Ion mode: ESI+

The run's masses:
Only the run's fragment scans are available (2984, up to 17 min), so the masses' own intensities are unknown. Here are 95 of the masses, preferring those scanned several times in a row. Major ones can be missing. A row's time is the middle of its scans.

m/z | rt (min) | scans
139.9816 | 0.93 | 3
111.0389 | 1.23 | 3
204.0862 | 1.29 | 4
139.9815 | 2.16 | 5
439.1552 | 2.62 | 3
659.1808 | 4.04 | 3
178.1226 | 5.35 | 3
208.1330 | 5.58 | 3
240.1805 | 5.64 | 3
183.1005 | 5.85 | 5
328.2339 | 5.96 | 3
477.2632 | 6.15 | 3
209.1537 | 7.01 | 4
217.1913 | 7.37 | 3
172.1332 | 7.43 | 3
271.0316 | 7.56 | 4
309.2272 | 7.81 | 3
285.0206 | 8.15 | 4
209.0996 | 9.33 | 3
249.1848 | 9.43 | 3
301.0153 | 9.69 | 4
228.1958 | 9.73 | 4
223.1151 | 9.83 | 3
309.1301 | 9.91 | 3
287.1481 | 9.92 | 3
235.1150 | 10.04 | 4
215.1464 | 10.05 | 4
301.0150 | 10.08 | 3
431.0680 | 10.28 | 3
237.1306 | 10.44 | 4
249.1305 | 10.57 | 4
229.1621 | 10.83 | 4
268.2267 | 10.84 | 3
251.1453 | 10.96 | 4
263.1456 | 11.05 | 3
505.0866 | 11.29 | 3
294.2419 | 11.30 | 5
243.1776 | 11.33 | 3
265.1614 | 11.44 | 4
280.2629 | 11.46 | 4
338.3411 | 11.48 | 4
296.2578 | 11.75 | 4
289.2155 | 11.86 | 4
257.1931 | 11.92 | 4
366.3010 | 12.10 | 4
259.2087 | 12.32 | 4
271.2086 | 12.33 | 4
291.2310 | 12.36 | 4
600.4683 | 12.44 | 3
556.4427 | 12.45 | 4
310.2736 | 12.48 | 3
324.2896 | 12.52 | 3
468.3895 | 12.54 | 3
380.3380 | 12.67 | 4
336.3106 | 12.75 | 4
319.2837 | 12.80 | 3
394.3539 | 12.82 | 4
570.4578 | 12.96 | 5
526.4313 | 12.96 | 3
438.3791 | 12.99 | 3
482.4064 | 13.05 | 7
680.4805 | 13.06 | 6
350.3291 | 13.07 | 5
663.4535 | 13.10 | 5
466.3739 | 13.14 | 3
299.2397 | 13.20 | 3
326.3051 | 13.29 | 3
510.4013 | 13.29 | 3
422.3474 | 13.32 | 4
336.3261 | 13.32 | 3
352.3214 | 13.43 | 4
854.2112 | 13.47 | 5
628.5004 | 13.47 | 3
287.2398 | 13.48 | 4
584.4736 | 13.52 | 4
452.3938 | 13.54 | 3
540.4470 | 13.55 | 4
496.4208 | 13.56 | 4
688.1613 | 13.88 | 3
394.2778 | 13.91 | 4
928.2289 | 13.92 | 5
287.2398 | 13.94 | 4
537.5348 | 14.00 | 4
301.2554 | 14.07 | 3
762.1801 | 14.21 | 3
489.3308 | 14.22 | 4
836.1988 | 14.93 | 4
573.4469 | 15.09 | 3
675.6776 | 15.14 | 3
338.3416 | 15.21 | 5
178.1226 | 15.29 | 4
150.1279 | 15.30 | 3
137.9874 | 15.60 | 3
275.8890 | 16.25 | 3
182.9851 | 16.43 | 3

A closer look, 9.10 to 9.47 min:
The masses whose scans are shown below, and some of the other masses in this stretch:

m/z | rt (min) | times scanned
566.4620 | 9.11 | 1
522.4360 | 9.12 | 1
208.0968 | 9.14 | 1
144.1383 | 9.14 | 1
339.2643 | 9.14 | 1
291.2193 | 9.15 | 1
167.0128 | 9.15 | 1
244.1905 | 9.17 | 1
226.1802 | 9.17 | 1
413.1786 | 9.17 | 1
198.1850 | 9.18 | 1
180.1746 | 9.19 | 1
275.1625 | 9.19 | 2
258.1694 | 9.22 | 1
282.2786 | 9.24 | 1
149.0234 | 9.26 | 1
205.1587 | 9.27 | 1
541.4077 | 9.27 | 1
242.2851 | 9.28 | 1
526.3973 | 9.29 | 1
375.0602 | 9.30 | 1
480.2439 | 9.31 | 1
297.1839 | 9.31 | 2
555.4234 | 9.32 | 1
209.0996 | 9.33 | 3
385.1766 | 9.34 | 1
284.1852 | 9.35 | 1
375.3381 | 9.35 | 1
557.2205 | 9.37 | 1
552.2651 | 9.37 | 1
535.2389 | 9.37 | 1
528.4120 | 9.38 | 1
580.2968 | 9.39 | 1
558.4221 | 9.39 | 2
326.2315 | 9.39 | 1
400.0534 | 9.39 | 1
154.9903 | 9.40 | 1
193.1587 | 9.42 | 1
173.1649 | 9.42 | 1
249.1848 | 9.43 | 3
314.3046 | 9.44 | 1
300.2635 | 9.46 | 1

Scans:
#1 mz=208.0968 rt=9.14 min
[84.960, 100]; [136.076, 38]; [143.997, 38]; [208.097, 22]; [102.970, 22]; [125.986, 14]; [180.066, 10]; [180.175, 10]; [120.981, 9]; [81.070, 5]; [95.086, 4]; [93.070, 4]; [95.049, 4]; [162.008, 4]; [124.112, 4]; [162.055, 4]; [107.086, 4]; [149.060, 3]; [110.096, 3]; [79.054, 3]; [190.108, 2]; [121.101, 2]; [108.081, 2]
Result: Ion formula C11H14NO3+; adduct and structure open. This scan alone may not settle the call. Some main peaks are unassigned, so the spectrum may be mixed.

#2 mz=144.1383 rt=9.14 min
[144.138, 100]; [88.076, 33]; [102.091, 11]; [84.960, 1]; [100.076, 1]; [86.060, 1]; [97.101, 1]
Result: [M+H]+ of C8H17NO; best candidate, uncertain: Octanamide, CCCCCCCC(N)=O. Likely class: Fatty Acyls.
Peaks: m/z 144.138 C8H18NO+ precursor; m/z 102.091 C5H12NO+; m/z 88.076 C4H10NO+
Structure candidates for C8H17NO [M+H]+, most likely first: Octanamide, CCCCCCCC(N)=O, p=66%; other, p=34%

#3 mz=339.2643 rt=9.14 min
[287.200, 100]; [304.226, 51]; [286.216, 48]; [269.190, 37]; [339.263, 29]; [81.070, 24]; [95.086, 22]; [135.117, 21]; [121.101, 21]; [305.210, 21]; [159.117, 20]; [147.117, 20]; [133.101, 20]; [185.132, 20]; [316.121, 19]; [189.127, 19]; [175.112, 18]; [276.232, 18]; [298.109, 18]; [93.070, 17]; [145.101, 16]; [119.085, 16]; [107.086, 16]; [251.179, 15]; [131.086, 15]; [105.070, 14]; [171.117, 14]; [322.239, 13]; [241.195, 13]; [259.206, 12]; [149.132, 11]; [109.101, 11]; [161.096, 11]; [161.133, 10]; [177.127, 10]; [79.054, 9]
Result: Mass differences fit NH3 to 322.239, H2O + NH3 to 304.226. Low-mass fragments fit 161.133 C12H17+, 159.117 C12H15+, 149.132 C11H17+, 147.117 C11H15+, 145.101 C11H13+, 135.117 C10H15+, 133.101 C10H13+, 131.086 C10H11+, 121.101 C9H13+, 119.085 C9H11+, 109.101 C8H13+, 107.086 C8H11+, 105.070 C8H9+, 95.086 C7H11+, 93.070 C7H9+, 81.070 C6H9+, 79.054 C6H7+. Formula candidates: C19H35N2O3+ 0.34.

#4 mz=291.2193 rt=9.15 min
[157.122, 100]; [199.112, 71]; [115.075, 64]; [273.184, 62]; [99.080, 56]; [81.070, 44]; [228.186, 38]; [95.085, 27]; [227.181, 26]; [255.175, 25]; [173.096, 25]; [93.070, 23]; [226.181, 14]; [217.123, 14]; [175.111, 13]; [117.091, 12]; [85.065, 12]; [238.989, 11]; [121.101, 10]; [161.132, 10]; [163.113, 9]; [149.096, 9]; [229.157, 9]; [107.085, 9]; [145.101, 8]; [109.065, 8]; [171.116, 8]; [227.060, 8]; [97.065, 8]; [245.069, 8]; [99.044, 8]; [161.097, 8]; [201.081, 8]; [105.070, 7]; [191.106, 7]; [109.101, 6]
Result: Low-mass fragments fit 85.065 C5H9O+, 81.070 C6H9+.

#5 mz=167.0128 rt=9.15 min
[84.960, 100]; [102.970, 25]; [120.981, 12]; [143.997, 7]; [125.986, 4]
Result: Likely inorganic or metal-containing ion.

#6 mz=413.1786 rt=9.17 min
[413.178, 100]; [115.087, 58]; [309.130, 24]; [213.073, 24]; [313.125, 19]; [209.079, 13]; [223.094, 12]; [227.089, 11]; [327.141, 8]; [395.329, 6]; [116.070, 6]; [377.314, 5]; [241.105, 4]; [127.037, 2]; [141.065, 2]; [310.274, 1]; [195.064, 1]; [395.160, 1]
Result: C18H30NaO9+; most likely C18H30O9 as [M+Na]+. No structure assigned. This ion alone may not settle the call.
Peaks: m/z 413.178 C18H30NaO9+ precursor; m/z 327.141 C14H24NaO7+; m/z 313.125 C13H22NaO7+; m/z 309.130 C14H22NaO6+; m/z 241.105 C10H18NaO5+; m/z 227.089 C9H16NaO5+; m/z 223.094 C10H16NaO4+; m/z 213.073 C8H14NaO5+; m/z 209.079 C9H14NaO4+; m/z 127.037 C4H8NaO3+

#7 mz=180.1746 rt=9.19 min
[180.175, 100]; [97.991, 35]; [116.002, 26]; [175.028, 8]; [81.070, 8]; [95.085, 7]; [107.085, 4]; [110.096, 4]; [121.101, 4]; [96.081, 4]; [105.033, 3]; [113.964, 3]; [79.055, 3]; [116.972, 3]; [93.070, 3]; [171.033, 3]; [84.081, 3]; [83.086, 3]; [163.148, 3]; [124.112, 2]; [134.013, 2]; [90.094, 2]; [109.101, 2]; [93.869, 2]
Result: Ion formula C12H22N+; adduct and structure open. This scan alone may not settle the call.

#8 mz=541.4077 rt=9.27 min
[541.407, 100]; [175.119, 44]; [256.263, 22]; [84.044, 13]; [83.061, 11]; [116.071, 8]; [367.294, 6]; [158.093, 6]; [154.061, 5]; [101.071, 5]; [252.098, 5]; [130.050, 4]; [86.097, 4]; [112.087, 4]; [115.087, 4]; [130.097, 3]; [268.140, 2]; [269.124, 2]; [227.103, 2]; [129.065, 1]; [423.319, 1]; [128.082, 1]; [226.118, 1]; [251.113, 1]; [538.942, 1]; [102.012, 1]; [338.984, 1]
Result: Ion formula probably C27H53N6O5+.
Peaks: m/z 541.407 C27H53N6O5+ precursor; m/z 269.124 C11H17N4O4+; m/z 268.140 C11H18N5O3+; m/z 256.263 C16H34NO+; m/z 252.098 C11H14N3O4+; m/z 175.119 C6H15N4O2+; m/z 158.093 C6H12N3O2+; m/z 154.061 C6H8N3O2+; m/z 130.097 C5H12N3O+; m/z 130.050 C5H8NO3+; m/z 116.071 C5H10NO2+; m/z 115.087 C5H11N2O+; m/z 112.087 C5H10N3+; m/z 101.071 C4H9N2O+; m/z 86.097 C5H12N+; m/z 84.044 C4H6NO+; m/z 83.061 C4H7N2+

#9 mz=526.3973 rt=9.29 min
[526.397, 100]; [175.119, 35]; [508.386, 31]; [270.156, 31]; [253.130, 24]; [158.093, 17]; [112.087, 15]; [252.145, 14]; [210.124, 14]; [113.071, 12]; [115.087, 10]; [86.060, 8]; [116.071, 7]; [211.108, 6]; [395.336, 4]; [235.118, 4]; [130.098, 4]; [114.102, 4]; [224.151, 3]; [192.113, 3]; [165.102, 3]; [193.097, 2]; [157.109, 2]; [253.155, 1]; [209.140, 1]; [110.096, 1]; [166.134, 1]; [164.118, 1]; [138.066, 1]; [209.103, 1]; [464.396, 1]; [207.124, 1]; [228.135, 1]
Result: Ion formula probably C27H52N5O5+.
Peaks: m/z 526.397 C27H52N5O5+ precursor; m/z 508.386 C27H50N5O4+; m/z 395.336 C22H43N4O2+; m/z 270.156 C11H20N5O3+; m/z 253.130 C11H17N4O3+; m/z 252.145 C11H18N5O2+; m/z 235.118 C11H15N4O2+; m/z 224.151 C10H18N5O+; m/z 211.108 C10H15N2O3+; m/z 210.124 C10H16N3O2+; m/z 193.097 C10H13N2O2+; m/z 192.113 C10H14N3O+; m/z 175.119 C6H15N4O2+; m/z 165.102 C9H13N2O+; m/z 158.093 C6H12N3O2+; m/z 157.109 C6H13N4O+; m/z 130.098 C5H12N3O+; m/z 116.071 C5H10NO2+; m/z 115.087 C5H11N2O+; m/z 114.102 C5H12N3+; m/z 113.071 C5H9N2O+; m/z 112.087 C5H10N3+; m/z 86.060 C4H8NO+

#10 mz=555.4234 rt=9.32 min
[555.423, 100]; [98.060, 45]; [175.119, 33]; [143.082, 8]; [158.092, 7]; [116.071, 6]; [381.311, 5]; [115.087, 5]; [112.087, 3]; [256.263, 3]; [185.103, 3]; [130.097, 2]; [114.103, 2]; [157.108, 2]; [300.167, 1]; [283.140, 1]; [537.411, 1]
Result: Low-mass fragments fit 143.082 C6H11N2O2+, 116.071 C5H10NO2+, 115.087 C5H11N2O+.

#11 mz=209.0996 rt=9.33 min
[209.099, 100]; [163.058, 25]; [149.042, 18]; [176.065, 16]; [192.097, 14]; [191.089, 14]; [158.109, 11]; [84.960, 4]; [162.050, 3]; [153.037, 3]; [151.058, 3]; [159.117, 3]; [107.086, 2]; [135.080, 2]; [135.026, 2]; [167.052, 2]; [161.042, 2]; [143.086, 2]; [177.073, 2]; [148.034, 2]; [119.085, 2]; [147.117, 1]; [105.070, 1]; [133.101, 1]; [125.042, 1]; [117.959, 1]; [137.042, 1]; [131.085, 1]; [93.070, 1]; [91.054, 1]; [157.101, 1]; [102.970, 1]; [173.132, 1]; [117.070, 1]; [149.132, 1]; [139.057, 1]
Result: Ion formula C12H17OS+; adduct and structure open.
Peaks: m/z 209.099 C12H17OS+ precursor; m/z 192.097 C12H16S+•; m/z 191.089 C12H15S+; m/z 177.073 C11H13S+; m/z 176.065 C11H12S+•; m/z 167.052 C9H11OS+; m/z 163.058 C10H11S+; m/z 162.050 C10H10S+•; m/z 161.042 C10H9S+; m/z 159.117 C12H15+; m/z 158.109 C12H14+•; m/z 153.037 C8H9OS+; m/z 151.058 C9H11S+; m/z 149.042 C9H9S+; m/z 147.117 C11H15+; m/z 143.086 C11H11+; m/z 137.042 C8H9S+; m/z 135.080 C9H11O+; m/z 135.026 C8H7S+; m/z 133.101 C10H13+; m/z 131.085 C10H11+; m/z 125.042 C7H9S+; m/z 119.085 C9H11+; m/z 107.086 C8H11+; m/z 105.070 C8H9+

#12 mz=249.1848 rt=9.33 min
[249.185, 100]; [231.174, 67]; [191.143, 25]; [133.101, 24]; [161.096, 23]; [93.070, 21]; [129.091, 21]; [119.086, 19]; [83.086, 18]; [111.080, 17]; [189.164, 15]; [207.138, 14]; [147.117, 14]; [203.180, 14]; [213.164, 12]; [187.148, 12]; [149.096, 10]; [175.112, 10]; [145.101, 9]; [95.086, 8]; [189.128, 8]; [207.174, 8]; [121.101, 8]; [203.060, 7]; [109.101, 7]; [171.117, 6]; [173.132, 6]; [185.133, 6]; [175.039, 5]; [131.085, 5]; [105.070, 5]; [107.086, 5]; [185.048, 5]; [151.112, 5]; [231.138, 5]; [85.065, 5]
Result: Ion formula C16H25O2+; adduct and structure open.
Peaks: m/z 249.185 C16H25O2+ precursor; m/z 231.174 C16H23O+; m/z 213.164 C16H21+; m/z 207.174 C14H23O+; m/z 207.138 C13H19O2+; m/z 203.180 C15H23+; m/z 191.143 C13H19O+; m/z 189.164 C14H21+; m/z 189.128 C13H17O+; m/z 187.148 C14H19+; m/z 185.133 C14H17+; m/z 175.112 C12H15O+; m/z 173.132 C13H17+; m/z 171.117 C13H15+; m/z 161.096 C11H13O+; m/z 151.112 C10H15O+; m/z 149.096 C10H13O+; m/z 147.117 C11H15+; m/z 145.101 C11H13+; m/z 133.101 C10H13+; m/z 131.085 C10H11+; m/z 129.091 C7H13O2+; m/z 121.101 C9H13+; m/z 119.086 C9H11+; m/z 111.080 C7H11O+; m/z 109.101 C8H13+; m/z 107.086 C8H11+; m/z 105.070 C8H9+; m/z 95.086 C7H11+; m/z 93.070 C7H9+; m/z 85.065 C5H9O+; m/z 83.086 C6H11+

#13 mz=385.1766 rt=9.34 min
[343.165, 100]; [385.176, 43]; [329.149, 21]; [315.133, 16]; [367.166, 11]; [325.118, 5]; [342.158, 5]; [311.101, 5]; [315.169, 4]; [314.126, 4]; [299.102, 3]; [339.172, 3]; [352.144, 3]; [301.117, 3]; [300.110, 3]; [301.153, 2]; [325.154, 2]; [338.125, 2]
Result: C21H25N2O5+; most likely C21H24N2O5 as [M+H]+. No structure assigned.
Peaks: m/z 385.176 C21H25N2O5+ precursor; m/z 367.166 C21H23N2O4+; m/z 343.165 C19H23N2O4+; m/z 329.149 C18H21N2O4+; m/z 325.118 C18H17N2O4+; m/z 315.169 C18H23N2O3+; m/z 315.133 C17H19N2O4+; m/z 311.101 C17H15N2O4+
Structure candidates for C21H24N2O5 [M+H]+, most likely first: CCCc1c(C)c(O)nc2c1C(=O)c1c(nc(O)c(C)c1C(O)CCC)C2=O (in silico), p=19%; CCCc1c(CO)c(OC)nc2c1C(=O)c1c([nH]c(=O)c(C)c1CCC)C2=O, p=5%; other, p=76%

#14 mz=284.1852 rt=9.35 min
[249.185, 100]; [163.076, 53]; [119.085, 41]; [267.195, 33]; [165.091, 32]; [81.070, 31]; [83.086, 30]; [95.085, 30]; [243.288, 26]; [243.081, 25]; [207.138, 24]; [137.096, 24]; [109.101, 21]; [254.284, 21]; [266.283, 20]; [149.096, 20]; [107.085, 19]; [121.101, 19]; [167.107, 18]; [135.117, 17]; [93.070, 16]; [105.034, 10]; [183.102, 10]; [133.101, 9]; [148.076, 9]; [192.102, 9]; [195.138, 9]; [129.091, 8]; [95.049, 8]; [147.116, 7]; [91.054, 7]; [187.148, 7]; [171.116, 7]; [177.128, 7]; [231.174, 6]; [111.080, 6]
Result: Low-mass fragments fit 149.096 C10H13O+, 147.116 C11H15+, 135.117 C10H15+, 133.101 C10H13+, 121.101 C9H13+, 119.085 C9H11+, 109.101 C8H13+, 107.085 C8H11+, 95.085 C7H11+, 95.049 C6H7O+, 93.070 C7H9+, 91.054 C7H7+, 83.086 C6H11+, 81.070 C6H9+.

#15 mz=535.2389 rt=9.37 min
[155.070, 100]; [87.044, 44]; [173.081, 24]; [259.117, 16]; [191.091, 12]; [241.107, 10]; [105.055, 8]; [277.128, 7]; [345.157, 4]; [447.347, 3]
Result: Likely CC(O)CC(=O)OC(C)CC(=O)OC(C)CC(=O)OC(C)CC(=O)OC(C)CC(=O)OC(C)CC(=O)O (C24H38O13, [M+H]+). Likely class: Carboxylic acids and derivatives.
Peaks: m/z 277.128 C12H21O7+; m/z 259.117 C12H19O6+; m/z 241.107 C12H17O5+; m/z 191.091 C8H15O5+; m/z 173.081 C8H13O4+; m/z 155.070 C8H11O3+; m/z 105.055 C4H9O3+; m/z 87.044 C4H7O2+
Structure candidates for C24H38O13 [M+H]+, most likely first: CC(O)CC(=O)OC(C)CC(=O)OC(C)CC(=O)OC(C)CC(=O)OC(C)CC(=O)OC(C)CC(=O)O, p=72%; other, p=28%

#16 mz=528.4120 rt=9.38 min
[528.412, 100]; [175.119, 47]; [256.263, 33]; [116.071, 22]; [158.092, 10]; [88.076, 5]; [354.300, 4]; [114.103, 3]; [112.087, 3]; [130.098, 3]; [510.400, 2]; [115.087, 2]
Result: Ion formula probably C27H54N5O5+.
Peaks: m/z 528.412 C27H54N5O5+ precursor; m/z 510.400 C27H52N5O4+; m/z 354.300 C21H40NO3+; m/z 256.263 C16H34NO+; m/z 175.119 C6H15N4O2+; m/z 158.092 C6H12N3O2+; m/z 130.098 C5H12N3O+; m/z 116.071 C5H10NO2+; m/z 115.087 C5H11N2O+; m/z 114.103 C5H12N3+; m/z 112.087 C5H10N3+; m/z 88.076 C4H10NO+

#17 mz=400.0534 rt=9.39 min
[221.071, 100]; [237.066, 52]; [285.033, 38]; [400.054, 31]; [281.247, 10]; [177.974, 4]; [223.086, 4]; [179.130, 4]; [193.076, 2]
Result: Formula candidates: C12H18NO12S+ 0.39.

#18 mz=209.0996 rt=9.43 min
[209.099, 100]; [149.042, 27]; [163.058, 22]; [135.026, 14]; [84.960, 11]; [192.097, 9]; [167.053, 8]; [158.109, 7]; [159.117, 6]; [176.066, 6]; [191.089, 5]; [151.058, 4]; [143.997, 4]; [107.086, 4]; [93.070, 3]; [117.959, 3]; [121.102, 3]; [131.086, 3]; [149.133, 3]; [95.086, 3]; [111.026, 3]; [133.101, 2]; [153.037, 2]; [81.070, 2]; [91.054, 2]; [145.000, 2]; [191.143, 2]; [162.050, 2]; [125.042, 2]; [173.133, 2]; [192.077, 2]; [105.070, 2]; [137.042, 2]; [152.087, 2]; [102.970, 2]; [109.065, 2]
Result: Ion formula C12H17OS+; adduct and structure open.
Peaks: m/z 209.099 C12H17OS+ precursor; m/z 192.097 C12H16S+•; m/z 191.089 C12H15S+; m/z 176.066 C11H12S+•; m/z 167.053 C9H11OS+; m/z 163.058 C10H11S+; m/z 159.117 C12H15+; m/z 158.109 C12H14+•; m/z 153.037 C8H9OS+; m/z 151.058 C9H11S+; m/z 149.133 C11H17+; m/z 149.042 C9H9S+; m/z 137.042 C8H9S+; m/z 135.026 C8H7S+; m/z 133.101 C10H13+; m/z 131.086 C10H11+; m/z 125.042 C7H9S+; m/z 121.102 C9H13+; m/z 111.026 C6H7S+; m/z 109.065 C7H9O+; m/z 107.086 C8H11+; m/z 105.070 C8H9+; m/z 95.086 C7H11+; m/z 93.070 C7H9+; m/z 91.054 C7H7+; m/z 81.070 C6H9+

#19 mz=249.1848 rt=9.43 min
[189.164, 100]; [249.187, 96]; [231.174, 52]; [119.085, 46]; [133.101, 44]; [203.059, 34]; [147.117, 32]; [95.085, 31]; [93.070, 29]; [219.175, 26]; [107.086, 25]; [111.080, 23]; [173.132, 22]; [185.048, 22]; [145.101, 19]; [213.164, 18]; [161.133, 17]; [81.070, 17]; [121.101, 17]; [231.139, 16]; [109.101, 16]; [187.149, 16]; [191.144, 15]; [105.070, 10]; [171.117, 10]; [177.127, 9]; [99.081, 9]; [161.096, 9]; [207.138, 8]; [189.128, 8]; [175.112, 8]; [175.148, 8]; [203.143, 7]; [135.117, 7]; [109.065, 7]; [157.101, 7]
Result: Ion formula C16H25O2+; adduct and structure open.
Peaks: m/z 249.187 C16H25O2+ precursor; m/z 231.174 C16H23O+; m/z 219.175 C15H23O+; m/z 213.164 C16H21+; m/z 207.138 C13H19O2+; m/z 203.143 C14H19O+; m/z 191.144 C13H19O+; m/z 189.164 C14H21+; m/z 189.128 C13H17O+; m/z 187.149 C14H19+; m/z 177.127 C12H17O+; m/z 175.148 C13H19+; m/z 175.112 C12H15O+; m/z 173.132 C13H17+; m/z 171.117 C13H15+; m/z 161.133 C12H17+; m/z 161.096 C11H13O+; m/z 147.117 C11H15+; m/z 145.101 C11H13+; m/z 135.117 C10H15+; m/z 133.101 C10H13+; m/z 121.101 C9H13+; m/z 119.085 C9H11+; m/z 111.080 C7H11O+; m/z 109.101 C8H13+; m/z 109.065 C7H9O+; m/z 107.086 C8H11+; m/z 105.070 C8H9+; m/z 99.081 C6H11O+; m/z 95.085 C7H11+; m/z 93.070 C7H9+; m/z 81.070 C6H9+

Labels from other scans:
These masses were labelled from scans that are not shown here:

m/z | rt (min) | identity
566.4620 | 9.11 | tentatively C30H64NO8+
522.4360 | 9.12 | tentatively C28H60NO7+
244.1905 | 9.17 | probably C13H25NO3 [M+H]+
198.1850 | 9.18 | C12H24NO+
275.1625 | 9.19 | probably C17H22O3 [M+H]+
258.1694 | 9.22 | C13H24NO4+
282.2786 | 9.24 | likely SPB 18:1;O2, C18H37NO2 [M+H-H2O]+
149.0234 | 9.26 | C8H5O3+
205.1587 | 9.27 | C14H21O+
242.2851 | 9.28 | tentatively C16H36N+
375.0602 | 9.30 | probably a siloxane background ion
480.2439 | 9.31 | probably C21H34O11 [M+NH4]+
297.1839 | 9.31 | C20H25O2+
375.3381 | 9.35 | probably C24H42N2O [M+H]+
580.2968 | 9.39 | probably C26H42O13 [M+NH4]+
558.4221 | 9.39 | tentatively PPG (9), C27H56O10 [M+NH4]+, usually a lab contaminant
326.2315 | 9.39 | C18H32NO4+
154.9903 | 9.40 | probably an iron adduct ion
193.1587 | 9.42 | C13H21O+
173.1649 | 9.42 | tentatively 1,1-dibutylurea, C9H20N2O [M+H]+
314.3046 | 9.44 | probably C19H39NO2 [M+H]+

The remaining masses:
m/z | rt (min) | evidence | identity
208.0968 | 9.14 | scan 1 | probably C11H14NO3+ (the spectrum may be mixed)
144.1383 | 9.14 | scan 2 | tentatively Octanamide, C8H17NO [M+H]+
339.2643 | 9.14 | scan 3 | unlabelled
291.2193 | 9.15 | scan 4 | unlabelled
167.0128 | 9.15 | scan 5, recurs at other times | probably an inorganic or metal-containing ion (perhaps background, or a peak's tail)
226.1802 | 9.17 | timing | probably [M+H-H2O]+ of the molecule that gives 244.1905 (C13H25NO3)
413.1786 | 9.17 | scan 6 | probably C18H30O9 [M+Na]+
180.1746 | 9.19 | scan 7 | probably C12H22N+
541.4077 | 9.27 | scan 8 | tentatively C27H53N6O5+
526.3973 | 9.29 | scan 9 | tentatively C27H52N5O5+
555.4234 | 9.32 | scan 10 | unlabelled
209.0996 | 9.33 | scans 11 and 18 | C12H17OS+
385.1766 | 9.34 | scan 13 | probably C21H24N2O5 [M+H]+
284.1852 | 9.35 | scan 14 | unlabelled
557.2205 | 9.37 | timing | probably [M+Na]+ of the molecule that gives 535.2389 (C24H38O13), usually a lab contaminant
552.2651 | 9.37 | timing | probably [M+NH4]+ of the molecule that gives 535.2389 (C24H38O13), usually a lab contaminant
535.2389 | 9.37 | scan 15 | likely CC(O)CC(=O)OC(C)CC(=O)OC(C)CC(=O)OC(C)CC(=O)OC(C)CC(=O)OC(C)CC(=O)O, C24H38O13 [M+H]+, usually a lab contaminant
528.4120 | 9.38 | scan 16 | tentatively C27H54N5O5+
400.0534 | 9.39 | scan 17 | unlabelled
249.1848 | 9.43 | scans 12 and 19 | C16H25O2+
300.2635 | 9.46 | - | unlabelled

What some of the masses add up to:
- At 9.17 min, 2 masses probably come from one molecule, C13H25NO3: 244.1905 [M+H]+ and 226.1802 [M+H-H2O]+.
- At 9.37 min, 3 masses probably come from one molecule, likely CC(O)CC(=O)OC(C)CC(=O)OC(C)CC(=O)OC(C)CC(=O)OC(C)CC(=O)OC(C)CC(=O)O (C24H38O13), usually a lab contaminant: 535.2389 [M+H]+, 557.2205 [M+Na]+ and 552.2651 [M+NH4]+.